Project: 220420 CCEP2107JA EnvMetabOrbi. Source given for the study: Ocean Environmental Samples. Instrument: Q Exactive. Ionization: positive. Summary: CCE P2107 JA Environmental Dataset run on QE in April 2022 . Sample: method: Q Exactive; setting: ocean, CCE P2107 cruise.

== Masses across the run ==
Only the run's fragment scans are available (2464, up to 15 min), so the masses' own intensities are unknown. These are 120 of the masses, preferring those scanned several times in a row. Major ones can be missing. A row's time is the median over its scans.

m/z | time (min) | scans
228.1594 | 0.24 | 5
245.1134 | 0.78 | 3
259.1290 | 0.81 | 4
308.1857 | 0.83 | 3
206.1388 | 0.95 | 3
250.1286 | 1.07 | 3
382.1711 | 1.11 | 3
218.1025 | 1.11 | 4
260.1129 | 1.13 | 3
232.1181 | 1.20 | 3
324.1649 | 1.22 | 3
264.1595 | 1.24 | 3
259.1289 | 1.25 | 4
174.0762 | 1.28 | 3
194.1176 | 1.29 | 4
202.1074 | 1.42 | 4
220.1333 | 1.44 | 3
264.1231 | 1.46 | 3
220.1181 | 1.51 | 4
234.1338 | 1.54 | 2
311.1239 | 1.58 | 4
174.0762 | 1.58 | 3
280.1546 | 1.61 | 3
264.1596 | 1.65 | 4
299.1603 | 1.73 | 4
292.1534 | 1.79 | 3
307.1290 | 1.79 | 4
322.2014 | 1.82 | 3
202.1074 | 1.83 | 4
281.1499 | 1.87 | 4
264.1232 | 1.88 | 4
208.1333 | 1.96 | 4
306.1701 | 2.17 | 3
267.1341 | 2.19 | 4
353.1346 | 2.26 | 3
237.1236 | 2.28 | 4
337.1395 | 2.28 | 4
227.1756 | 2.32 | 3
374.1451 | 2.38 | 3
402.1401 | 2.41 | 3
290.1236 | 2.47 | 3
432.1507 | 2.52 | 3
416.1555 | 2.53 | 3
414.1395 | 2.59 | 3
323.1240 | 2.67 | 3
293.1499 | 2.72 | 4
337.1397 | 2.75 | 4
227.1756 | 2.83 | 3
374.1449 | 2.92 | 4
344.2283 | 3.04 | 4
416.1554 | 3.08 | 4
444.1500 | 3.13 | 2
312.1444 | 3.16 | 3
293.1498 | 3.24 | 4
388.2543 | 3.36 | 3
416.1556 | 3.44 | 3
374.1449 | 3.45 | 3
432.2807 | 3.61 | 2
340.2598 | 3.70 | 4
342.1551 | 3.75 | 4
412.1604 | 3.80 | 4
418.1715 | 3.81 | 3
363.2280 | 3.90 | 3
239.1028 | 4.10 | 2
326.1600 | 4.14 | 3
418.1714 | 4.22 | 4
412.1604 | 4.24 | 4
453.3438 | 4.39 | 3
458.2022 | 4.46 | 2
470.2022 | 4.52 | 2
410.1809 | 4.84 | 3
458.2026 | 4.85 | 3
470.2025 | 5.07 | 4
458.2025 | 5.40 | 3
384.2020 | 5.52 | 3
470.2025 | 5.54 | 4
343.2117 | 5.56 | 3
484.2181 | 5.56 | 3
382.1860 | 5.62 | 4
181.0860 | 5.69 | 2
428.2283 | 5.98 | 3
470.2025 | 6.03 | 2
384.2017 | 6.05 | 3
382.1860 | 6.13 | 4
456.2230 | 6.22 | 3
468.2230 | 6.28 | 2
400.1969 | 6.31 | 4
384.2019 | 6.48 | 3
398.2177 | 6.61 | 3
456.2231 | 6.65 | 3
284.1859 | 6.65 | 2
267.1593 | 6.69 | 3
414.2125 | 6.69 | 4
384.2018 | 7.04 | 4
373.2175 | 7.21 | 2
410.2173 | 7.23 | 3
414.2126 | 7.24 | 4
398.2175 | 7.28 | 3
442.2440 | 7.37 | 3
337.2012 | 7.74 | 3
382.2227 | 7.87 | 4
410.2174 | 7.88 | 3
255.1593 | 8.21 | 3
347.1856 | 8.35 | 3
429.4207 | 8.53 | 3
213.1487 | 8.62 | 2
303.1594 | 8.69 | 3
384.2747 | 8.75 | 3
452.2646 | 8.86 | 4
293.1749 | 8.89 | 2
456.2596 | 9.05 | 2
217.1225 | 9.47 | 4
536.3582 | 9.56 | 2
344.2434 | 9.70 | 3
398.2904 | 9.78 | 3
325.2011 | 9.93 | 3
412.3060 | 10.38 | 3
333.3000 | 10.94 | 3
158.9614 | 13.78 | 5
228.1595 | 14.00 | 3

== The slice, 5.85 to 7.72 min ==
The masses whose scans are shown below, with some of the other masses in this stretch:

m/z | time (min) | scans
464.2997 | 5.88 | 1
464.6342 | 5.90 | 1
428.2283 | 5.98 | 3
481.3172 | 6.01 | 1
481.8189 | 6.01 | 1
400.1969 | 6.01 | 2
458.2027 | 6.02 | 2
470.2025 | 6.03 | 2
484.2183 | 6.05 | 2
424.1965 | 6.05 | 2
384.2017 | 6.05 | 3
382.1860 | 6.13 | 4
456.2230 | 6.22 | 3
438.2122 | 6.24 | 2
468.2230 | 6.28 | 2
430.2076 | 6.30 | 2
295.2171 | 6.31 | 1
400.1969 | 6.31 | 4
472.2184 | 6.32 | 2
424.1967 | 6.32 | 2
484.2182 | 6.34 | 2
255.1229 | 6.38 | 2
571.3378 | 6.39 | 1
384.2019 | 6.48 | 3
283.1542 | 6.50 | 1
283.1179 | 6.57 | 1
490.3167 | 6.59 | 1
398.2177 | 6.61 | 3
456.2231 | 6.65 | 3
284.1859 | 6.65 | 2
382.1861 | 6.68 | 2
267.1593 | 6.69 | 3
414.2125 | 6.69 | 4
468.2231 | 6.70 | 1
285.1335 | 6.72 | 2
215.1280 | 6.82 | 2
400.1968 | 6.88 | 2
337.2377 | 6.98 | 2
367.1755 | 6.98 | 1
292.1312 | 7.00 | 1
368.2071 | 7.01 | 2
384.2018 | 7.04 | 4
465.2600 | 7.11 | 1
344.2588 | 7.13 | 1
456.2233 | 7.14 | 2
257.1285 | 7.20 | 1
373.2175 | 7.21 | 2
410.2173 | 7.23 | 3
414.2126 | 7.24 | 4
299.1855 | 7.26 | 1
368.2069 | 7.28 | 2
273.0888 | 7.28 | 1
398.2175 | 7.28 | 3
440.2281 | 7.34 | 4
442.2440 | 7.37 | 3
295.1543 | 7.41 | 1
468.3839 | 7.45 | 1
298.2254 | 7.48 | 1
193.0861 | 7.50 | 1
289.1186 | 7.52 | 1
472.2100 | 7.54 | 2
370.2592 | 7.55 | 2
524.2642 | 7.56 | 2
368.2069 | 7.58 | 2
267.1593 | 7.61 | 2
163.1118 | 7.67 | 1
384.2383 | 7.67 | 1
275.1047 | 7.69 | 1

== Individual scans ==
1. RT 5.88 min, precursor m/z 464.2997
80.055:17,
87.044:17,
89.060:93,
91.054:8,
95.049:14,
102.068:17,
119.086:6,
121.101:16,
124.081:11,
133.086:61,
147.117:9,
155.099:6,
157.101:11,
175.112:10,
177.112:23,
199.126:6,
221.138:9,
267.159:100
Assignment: Fragments with one fitting formula: 157.101 C12H13+, 147.117 C11H15+, 121.101 C9H13+, 119.086 C9H11+, 95.049 C6H7O+, 91.054 C7H7+, 89.060 C4H9O2+, 87.044 C4H7O2+. Formula candidates: C26H42NO6+, score 0.24.

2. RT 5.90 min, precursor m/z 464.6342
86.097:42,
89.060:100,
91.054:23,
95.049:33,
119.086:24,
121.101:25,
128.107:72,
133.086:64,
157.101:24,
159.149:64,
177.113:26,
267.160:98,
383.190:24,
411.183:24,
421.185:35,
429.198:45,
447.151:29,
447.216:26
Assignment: Fragments with one fitting formula: 159.149 C8H19N2O+, 157.101 C12H13+, 128.107 C7H14NO+, 121.101 C9H13+, 119.086 C9H11+, 95.049 C6H7O+, 91.054 C7H7+, 89.060 C4H9O2+, 86.097 C5H12N+.

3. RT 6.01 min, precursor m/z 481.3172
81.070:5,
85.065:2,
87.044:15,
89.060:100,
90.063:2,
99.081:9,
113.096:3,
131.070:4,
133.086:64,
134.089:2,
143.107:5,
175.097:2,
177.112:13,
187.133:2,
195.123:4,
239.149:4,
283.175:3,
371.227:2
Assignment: Fragments with one fitting formula: 99.081 C6H11O+, 89.060 C4H9O2+, 87.044 C4H7O2+, 81.070 C6H9+. Formula candidates: C27H45O7+, score 0.22.

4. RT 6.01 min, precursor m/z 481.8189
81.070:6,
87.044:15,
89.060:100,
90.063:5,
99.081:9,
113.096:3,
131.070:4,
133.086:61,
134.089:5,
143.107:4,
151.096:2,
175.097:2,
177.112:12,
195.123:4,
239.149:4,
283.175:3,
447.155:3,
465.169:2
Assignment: Fragments with one fitting formula: 99.081 C6H11O+, 89.060 C4H9O2+, 87.044 C4H7O2+, 81.070 C6H9+.

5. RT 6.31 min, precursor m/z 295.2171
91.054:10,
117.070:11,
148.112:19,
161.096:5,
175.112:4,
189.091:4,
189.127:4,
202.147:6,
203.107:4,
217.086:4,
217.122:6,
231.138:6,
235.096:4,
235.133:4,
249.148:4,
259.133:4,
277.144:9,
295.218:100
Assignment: Ion formula C20H27N2+; adduct and structure open.

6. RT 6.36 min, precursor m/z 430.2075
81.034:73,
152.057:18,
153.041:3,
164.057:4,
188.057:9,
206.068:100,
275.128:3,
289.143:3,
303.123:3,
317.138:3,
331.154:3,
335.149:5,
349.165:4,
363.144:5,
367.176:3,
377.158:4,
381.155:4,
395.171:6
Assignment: Ion formula C20H32NO9+; adduct and structure open. A better scan would help confirm this.

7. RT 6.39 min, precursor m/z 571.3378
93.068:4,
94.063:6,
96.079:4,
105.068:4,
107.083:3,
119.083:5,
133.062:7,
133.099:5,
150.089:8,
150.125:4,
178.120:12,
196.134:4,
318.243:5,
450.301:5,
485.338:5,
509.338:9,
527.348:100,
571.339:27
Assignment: Ion C32H47N2O7+, likely [M+H]+ of C32H46N2O7; structure open. Confidence 0.90.
Annotated peaks:
m/z 196.134 C11H18NO2+
m/z 318.243 C20H32NO2+
m/z 450.301 C29H40NO3+
m/z 485.338 C29H45N2O4+ (loss of C3H2O3)
m/z 509.338 C31H45N2O4+ (loss of CH2O3)
m/z 527.348 C31H47N2O5+ (loss of CO2)
m/z 571.339 C32H47N2O7+ precursor

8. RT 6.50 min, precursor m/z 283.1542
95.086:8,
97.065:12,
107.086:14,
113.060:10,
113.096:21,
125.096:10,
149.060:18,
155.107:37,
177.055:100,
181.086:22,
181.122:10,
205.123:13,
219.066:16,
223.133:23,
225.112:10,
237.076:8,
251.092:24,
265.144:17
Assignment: Ion C15H23O5+, likely [M+H]+ of C15H22O5; structure open. Confidence 0.78.
Annotated peaks:
m/z 95.086 C7H11+
m/z 97.065 C6H9O+
m/z 107.086 C8H11+
m/z 113.060 C6H9O2+
m/z 113.096 C7H13O+
m/z 125.096 C8H13O+
m/z 149.060 C9H9O2+
m/z 155.107 C9H15O2+
m/z 181.086 C10H13O3+
m/z 181.122 C11H17O2+
m/z 205.123 C13H17O2+ (loss of C2H6O3)
m/z 223.133 C13H19O3+ (loss of C2H4O2)
m/z 225.112 C12H17O4+ (loss of C3H6O)
m/z 265.144 C15H21O4+ (loss of H2O)

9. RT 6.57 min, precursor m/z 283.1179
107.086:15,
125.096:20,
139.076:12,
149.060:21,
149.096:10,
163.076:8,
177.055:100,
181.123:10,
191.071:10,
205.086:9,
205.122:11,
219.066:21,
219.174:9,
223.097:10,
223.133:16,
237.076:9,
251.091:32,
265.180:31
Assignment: Ion C14H19O6+, likely [M+H]+ of C14H18O6; structure open. Confidence 0.86.
Annotated peaks:
m/z 107.086 C8H11+
m/z 125.096 C8H13O+
m/z 139.076 C8H11O2+
m/z 149.060 C9H9O2+
m/z 149.096 C10H13O+
m/z 163.076 C10H11O2+
m/z 177.055 C10H9O3+
m/z 181.123 C11H17O2+
m/z 191.071 C11H11O3+ (loss of C3H8O3)
m/z 205.086 C12H13O3+ (loss of C2H6O3)
m/z 205.122 C13H17O2+ (loss of CH2O4)
m/z 219.066 C12H11O4+
m/z 223.097 C12H15O4+ (loss of C2H4O2)
m/z 237.076 C12H13O5+ (loss of C2H6O)
m/z 251.091 C13H15O5+ (loss of CH4O)

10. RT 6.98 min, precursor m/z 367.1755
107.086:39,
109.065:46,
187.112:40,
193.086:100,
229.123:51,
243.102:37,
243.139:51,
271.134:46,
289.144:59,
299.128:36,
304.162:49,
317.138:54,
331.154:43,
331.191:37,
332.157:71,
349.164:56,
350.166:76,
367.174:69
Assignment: Ion C19H27O7+, likely [M+H]+ of C19H26O7; structure open. Confidence 0.90.
Annotated peaks:
m/z 107.086 C8H11+
m/z 109.065 C7H9O+
m/z 187.112 C13H15O+
m/z 193.086 C11H13O3+
m/z 229.123 C15H17O2+
m/z 243.139 C16H19O2+
m/z 271.134 C17H19O3+
m/z 289.144 C17H21O4+ (loss of C2H6O3)
m/z 299.128 C18H19O4+
m/z 317.138 C18H21O5+
m/z 331.154 C19H23O5+ (loss of 2 H2O)
m/z 349.164 C19H25O6+ (loss of H2O)
m/z 367.174 C19H27O7+ precursor

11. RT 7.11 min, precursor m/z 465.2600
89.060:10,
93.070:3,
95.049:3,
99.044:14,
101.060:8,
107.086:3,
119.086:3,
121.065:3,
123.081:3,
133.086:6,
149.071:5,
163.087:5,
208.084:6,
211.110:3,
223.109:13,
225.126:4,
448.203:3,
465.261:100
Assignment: Tentative composition C24H37N2O7+. This ion alone may not settle the call. Confidence 0.63.
Annotated peaks:
m/z 93.070 C7H9+
m/z 95.049 C6H7O+
m/z 99.044 C5H7O2+
m/z 101.060 C5H9O2+
m/z 107.086 C8H11+
m/z 119.086 C9H11+
m/z 121.065 C8H9O+
m/z 123.081 C8H11O+
m/z 149.071 C8H9N2O+
m/z 163.087 C9H11N2O+
m/z 208.084 C10H12N2O3+•
m/z 223.109 C11H15N2O3+
m/z 465.261 C24H37N2O7+ precursor

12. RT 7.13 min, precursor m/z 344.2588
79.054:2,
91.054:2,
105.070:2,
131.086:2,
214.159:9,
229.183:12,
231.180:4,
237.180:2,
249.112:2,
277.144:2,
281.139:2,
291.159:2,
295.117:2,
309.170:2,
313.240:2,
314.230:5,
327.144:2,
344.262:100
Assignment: Fragments with one fitting formula: 131.086 C10H11+, 105.070 C8H9+, 91.054 C7H7+, 79.054 C6H7+.

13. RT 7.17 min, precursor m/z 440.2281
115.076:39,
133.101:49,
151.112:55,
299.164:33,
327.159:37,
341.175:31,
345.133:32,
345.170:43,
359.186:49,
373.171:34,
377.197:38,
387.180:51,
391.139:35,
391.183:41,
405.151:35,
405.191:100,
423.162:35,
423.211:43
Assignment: Ion C22H34NO8+, likely [M+NH4]+ of C22H30O8; structure open. Confidence 0.97.
Annotated peaks:
m/z 115.076 C6H11O2+
m/z 151.112 C10H15O+
m/z 299.164 C19H23O3+
m/z 327.159 C20H23O4+
m/z 341.175 C21H25O4+
m/z 345.133 C19H21O6+
m/z 345.170 C20H25O5+
m/z 359.186 C21H27O5+
m/z 377.197 C21H29O6+ (loss of CH5NO2)
m/z 387.180 C22H27O6+ (loss of 2 H2O + NH3)
m/z 405.191 C22H29O7+ (loss of H2O + NH3)

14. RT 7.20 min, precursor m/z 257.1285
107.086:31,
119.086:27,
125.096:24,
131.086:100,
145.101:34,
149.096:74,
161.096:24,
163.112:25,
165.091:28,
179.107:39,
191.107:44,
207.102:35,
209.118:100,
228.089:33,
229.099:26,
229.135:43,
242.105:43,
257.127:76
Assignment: Tentative composition C15H17N2O2+. Confidence 0.53.
Annotated peaks:
m/z 107.086 C8H11+
m/z 119.086 C9H11+
m/z 125.096 C8H13O+
m/z 131.086 C10H11+
m/z 145.101 C11H13+
m/z 149.096 C10H13O+
m/z 161.096 C11H13O+ (loss of C4H4N2O)
m/z 163.112 C11H15O+ (loss of C4H2N2O)
m/z 165.091 C10H13O2+ (loss of C5H4N2)
m/z 179.107 C11H15O2+ (loss of C4H2N2)
m/z 191.107 C12H15O2+ (loss of C3H2N2)
m/z 228.089 C13H12N2O2+•
m/z 229.135 C14H17N2O+ (loss of CO)
m/z 242.105 C14H14N2O2+•
m/z 257.127 C15H17N2O2+ precursor

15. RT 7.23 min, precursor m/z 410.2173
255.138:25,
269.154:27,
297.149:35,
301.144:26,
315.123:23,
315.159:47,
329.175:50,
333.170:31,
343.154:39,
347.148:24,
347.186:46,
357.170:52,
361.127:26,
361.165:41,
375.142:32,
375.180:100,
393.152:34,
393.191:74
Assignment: Ion C21H32NO7+, likely [M+NH4]+ of C21H28O7; structure open. Confidence 0.98.
Annotated peaks:
m/z 269.154 C18H21O2+
m/z 297.149 C19H21O3+
m/z 301.144 C18H21O4+
m/z 315.123 C18H19O5+
m/z 315.159 C19H23O4+
m/z 329.175 C20H25O4+
m/z 333.170 C19H25O5+ (loss of C2H7NO2)
m/z 343.154 C20H23O5+
m/z 347.148 C19H23O6+
m/z 347.186 C20H27O5+ (loss of CH5NO2)
m/z 357.170 C21H25O5+ (loss of 2 H2O + NH3)
m/z 361.165 C20H25O6+
m/z 375.180 C21H27O6+ (loss of H2O + NH3)
m/z 393.191 C21H29O7+ (loss of NH3)

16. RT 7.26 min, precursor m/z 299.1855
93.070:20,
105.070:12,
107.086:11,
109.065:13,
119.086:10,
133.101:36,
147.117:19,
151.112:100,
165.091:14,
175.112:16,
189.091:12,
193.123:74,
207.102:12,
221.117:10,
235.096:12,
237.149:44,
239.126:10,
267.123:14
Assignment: Tentatively CCC=CCC1C(=O)CCC1CC(=O)OCCOCCO or a related isomer (C16H26O5, [M+H]+). Confidence 0.51.
Annotated peaks:
m/z 93.070 C7H9+
m/z 105.070 C8H9+
m/z 107.086 C8H11+
m/z 109.065 C7H9O+
m/z 119.086 C9H11+
m/z 147.117 C11H15+
m/z 151.112 C10H15O+
m/z 165.091 C10H13O2+
m/z 193.123 C12H17O2+
m/z 221.117 C13H17O3+
m/z 237.149 C14H21O3+ (loss of C2H6O2)
Ranked candidates for C16H26O5 [M+H]+:
CCC=CCC1C(=O)CCC1CC(=O)OCCOCCO (0.44)
other (0.56)

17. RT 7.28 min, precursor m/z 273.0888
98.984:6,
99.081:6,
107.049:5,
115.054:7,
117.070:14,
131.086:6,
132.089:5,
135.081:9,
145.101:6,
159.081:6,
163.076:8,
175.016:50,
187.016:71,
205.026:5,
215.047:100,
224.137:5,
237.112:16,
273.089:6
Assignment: Tentative composition C12H18O5P+. Confidence 0.78.
Annotated peaks:
m/z 98.984 H4O4P+
m/z 99.081 C6H11O+
m/z 107.049 C7H7O+
m/z 115.054 C9H7+
m/z 117.070 C9H9+
m/z 131.086 C10H11+
m/z 135.081 C9H11O+
m/z 145.101 C11H13+
m/z 159.081 C11H11O+
m/z 163.076 C10H11O2+
m/z 175.016 C6H8O4P+ (loss of C6H10O)
m/z 187.016 C7H8O4P+ (loss of C5H10O)
m/z 205.026 C7H10O5P+ (loss of C5H8)
m/z 215.047 C9H12O4P+ (loss of C3H6O)
m/z 273.089 C12H18O5P+ precursor

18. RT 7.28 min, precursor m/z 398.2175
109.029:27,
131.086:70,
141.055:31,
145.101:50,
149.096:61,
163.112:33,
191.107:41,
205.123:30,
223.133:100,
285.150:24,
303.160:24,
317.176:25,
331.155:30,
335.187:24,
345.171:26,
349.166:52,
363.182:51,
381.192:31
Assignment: Ion C20H32NO7+, likely [M+NH4]+ of C20H28O7; structure open. Confidence 1.00.
Annotated peaks:
m/z 109.029 C6H5O2+
m/z 131.086 C10H11+
m/z 141.055 C7H9O3+
m/z 145.101 C11H13+
m/z 149.096 C10H13O+
m/z 163.112 C11H15O+
m/z 191.107 C12H15O2+
m/z 205.123 C13H17O2+
m/z 223.133 C13H19O3+
m/z 285.150 C18H21O3+
m/z 303.160 C18H23O4+
m/z 317.176 C19H25O4+
m/z 331.155 C19H23O5+
m/z 345.171 C20H25O5+ (loss of 2 H2O + NH3)

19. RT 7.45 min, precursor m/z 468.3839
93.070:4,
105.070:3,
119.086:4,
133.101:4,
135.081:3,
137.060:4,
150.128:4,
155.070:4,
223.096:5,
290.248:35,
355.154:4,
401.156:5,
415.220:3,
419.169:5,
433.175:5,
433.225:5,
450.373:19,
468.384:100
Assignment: Tentative composition C31H50NO2+. Confidence 0.75.
Annotated peaks:
m/z 93.070 C7H9+
m/z 105.070 C8H9+
m/z 119.086 C9H11+
m/z 135.081 C9H11O+
m/z 137.060 C8H9O2+
m/z 150.128 C10H16N+
m/z 290.248 C19H32NO+
m/z 450.373 C31H48NO+ (loss of H2O)
m/z 468.384 C31H50NO2+ precursor

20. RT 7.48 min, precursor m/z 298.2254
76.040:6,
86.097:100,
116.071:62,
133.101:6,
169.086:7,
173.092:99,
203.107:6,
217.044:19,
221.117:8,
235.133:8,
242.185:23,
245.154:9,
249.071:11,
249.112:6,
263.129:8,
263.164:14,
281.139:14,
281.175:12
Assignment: Fragments with one fitting formula: 86.097 C5H12N+, 76.040 C2H6NO2+.

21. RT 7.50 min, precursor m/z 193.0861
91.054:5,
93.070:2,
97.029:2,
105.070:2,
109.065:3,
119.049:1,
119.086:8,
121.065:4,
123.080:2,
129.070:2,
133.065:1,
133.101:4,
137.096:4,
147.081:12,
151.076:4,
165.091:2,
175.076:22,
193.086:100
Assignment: Ion formula C11H13O3+; adduct and structure open. A better scan would help confirm this. Confidence 0.98.
Annotated peaks:
m/z 91.054 C7H7+
m/z 93.070 C7H9+
m/z 97.029 C5H5O2+ (loss of C6H8O)
m/z 105.070 C8H9+ (loss of C3H4O3)
m/z 109.065 C7H9O+ (loss of C4H4O2)
m/z 119.049 C8H7O+ (loss of C3H6O2)
m/z 119.086 C9H11+ (loss of C2H2O3)
m/z 121.065 C8H9O+ (loss of C3H4O2)
m/z 123.080 C8H11O+ (loss of C3H2O2)
m/z 129.070 C10H9+ (loss of CH2O2 + H2O)
m/z 133.065 C9H9O+ (loss of C2H4O2)
m/z 137.096 C9H13O+ (loss of C2O2)
m/z 147.081 C10H11O+ (loss of CH2O2)
m/z 151.076 C9H11O2+ (loss of C2H2O)
m/z 165.091 C10H13O2+ (loss of CO)
m/z 175.076 C11H11O2+ (loss of H2O)
m/z 193.086 C11H13O3+ precursor

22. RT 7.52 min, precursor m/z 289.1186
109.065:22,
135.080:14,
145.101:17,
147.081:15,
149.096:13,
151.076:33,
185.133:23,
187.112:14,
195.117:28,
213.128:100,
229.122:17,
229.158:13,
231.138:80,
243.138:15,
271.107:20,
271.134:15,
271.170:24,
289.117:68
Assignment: Ion C15H17N2O4+, likely [M+H]+ of C15H16N2O4; structure open.

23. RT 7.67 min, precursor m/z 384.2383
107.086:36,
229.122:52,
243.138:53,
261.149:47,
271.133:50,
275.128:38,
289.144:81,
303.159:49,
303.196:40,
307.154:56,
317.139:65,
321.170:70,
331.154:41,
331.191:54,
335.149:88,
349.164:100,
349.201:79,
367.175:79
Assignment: Tentative composition C20H34NO6+. This ion alone may not settle the call. Confidence 0.59.
Annotated peaks:
m/z 107.086 C8H11+
m/z 271.133 C17H19O3+
m/z 289.144 C17H21O4+
m/z 303.159 C18H23O4+
m/z 303.196 C19H27O3+
m/z 307.154 C17H23O5+
m/z 321.170 C18H25O5+
m/z 331.191 C20H27O4+ (loss of 2 H2O + NH3)
m/z 349.201 C20H29O5+ (loss of H2O + NH3)

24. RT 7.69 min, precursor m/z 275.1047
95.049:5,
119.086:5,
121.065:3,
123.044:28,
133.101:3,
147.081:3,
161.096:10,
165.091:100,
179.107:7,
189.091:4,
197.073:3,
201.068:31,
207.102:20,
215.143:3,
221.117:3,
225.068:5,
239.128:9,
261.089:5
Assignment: Ion C13H20ClO4+, likely [M+H]+ of C13H19ClO4; structure open. Confidence 0.85.
Annotated peaks:
m/z 95.049 C6H7O+
m/z 119.086 C9H11+
m/z 123.044 C7H7O2+
m/z 161.096 C11H13O+
m/z 165.091 C10H13O2+
m/z 179.107 C11H15O2+ (loss of C2H5ClO2)
m/z 189.091 C12H13O2+
m/z 201.068 C10H14ClO2+ (loss of C3H6O2)
m/z 207.102 C12H15O3+
m/z 225.068 C12H14ClO2+
m/z 239.128 C13H19O4+ (loss of HCl)
m/z 261.089 C12H18ClO4+ (loss of CH2)

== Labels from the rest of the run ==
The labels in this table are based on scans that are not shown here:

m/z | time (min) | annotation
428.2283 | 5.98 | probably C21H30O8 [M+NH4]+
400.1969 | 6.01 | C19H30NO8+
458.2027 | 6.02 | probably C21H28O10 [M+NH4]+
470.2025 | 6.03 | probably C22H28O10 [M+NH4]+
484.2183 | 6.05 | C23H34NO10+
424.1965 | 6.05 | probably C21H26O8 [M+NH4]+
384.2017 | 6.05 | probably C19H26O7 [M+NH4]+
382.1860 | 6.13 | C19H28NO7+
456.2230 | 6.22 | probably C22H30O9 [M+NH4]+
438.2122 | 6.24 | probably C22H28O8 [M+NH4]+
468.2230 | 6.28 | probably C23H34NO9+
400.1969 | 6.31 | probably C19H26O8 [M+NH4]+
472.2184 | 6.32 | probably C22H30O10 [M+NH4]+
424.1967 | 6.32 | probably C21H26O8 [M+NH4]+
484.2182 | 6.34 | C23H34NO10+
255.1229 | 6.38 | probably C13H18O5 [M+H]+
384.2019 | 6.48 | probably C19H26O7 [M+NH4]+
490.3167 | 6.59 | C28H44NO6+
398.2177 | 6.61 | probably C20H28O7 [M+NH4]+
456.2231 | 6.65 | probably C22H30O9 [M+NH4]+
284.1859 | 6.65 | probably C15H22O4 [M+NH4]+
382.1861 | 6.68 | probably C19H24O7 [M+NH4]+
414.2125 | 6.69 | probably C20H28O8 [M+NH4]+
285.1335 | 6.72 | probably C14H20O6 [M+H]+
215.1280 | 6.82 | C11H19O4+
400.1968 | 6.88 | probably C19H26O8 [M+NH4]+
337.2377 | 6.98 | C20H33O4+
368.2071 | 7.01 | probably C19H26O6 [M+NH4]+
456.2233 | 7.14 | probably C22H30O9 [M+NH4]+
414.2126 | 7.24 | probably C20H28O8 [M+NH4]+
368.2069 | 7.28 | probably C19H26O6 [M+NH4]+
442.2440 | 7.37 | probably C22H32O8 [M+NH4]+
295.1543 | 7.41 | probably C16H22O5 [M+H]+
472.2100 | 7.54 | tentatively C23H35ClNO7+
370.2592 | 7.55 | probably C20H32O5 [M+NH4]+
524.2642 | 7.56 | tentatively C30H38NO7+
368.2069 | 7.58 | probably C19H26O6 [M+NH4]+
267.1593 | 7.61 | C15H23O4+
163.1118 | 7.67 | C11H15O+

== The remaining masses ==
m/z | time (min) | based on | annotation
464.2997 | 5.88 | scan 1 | unknown
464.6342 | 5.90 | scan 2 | unknown
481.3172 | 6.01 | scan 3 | unknown
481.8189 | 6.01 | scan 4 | unknown
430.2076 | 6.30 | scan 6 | probably C20H32NO9+
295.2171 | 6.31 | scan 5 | probably C20H27N2+
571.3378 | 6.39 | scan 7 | probably C32H46N2O7 [M+H]+
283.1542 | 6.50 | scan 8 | probably C15H22O5 [M+H]+
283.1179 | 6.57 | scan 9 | probably C14H18O6 [M+H]+
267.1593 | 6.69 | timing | probably [M+H]+ of the molecule that gives 284.1859 (C15H22O4)
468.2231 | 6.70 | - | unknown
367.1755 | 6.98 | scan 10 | probably C19H26O7 [M+H]+
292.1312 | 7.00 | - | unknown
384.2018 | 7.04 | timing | probably [M+NH4]+ of the molecule that gives 367.1755 (C19H26O7)
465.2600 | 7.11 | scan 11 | tentatively C24H37N2O7+
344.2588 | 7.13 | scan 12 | unknown
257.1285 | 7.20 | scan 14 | tentatively C15H17N2O2+
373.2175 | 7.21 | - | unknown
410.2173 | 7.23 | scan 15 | probably C21H28O7 [M+NH4]+
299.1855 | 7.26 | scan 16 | tentatively CCC=CCC1C(=O)CCC1CC(=O)OCCOCCO or an isomer, C16H26O5 [M+H]+
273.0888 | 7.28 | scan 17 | tentatively C12H18O5P+
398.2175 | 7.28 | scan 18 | probably C20H28O7 [M+NH4]+
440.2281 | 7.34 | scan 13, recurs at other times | probably C22H30O8 [M+NH4]+ (perhaps background, or a peak's tail)
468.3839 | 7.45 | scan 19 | tentatively C31H50NO2+
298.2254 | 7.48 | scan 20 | unknown
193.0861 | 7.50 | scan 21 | probably C11H13O3+
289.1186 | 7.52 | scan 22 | probably C15H16N2O4 [M+H]+
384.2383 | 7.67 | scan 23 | tentatively C20H34NO6+
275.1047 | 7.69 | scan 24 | probably C13H19ClO4 [M+H]+

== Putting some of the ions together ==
- At 6.65 min, 2 masses probably come from one molecule, C15H22O4: 284.1859 [M+NH4]+ and 267.1593 [M+H]+.
- At 6.98 min, 2 masses probably come from one molecule, C19H26O7: 367.1755 [M+H]+ and 384.2018 [M+NH4]+.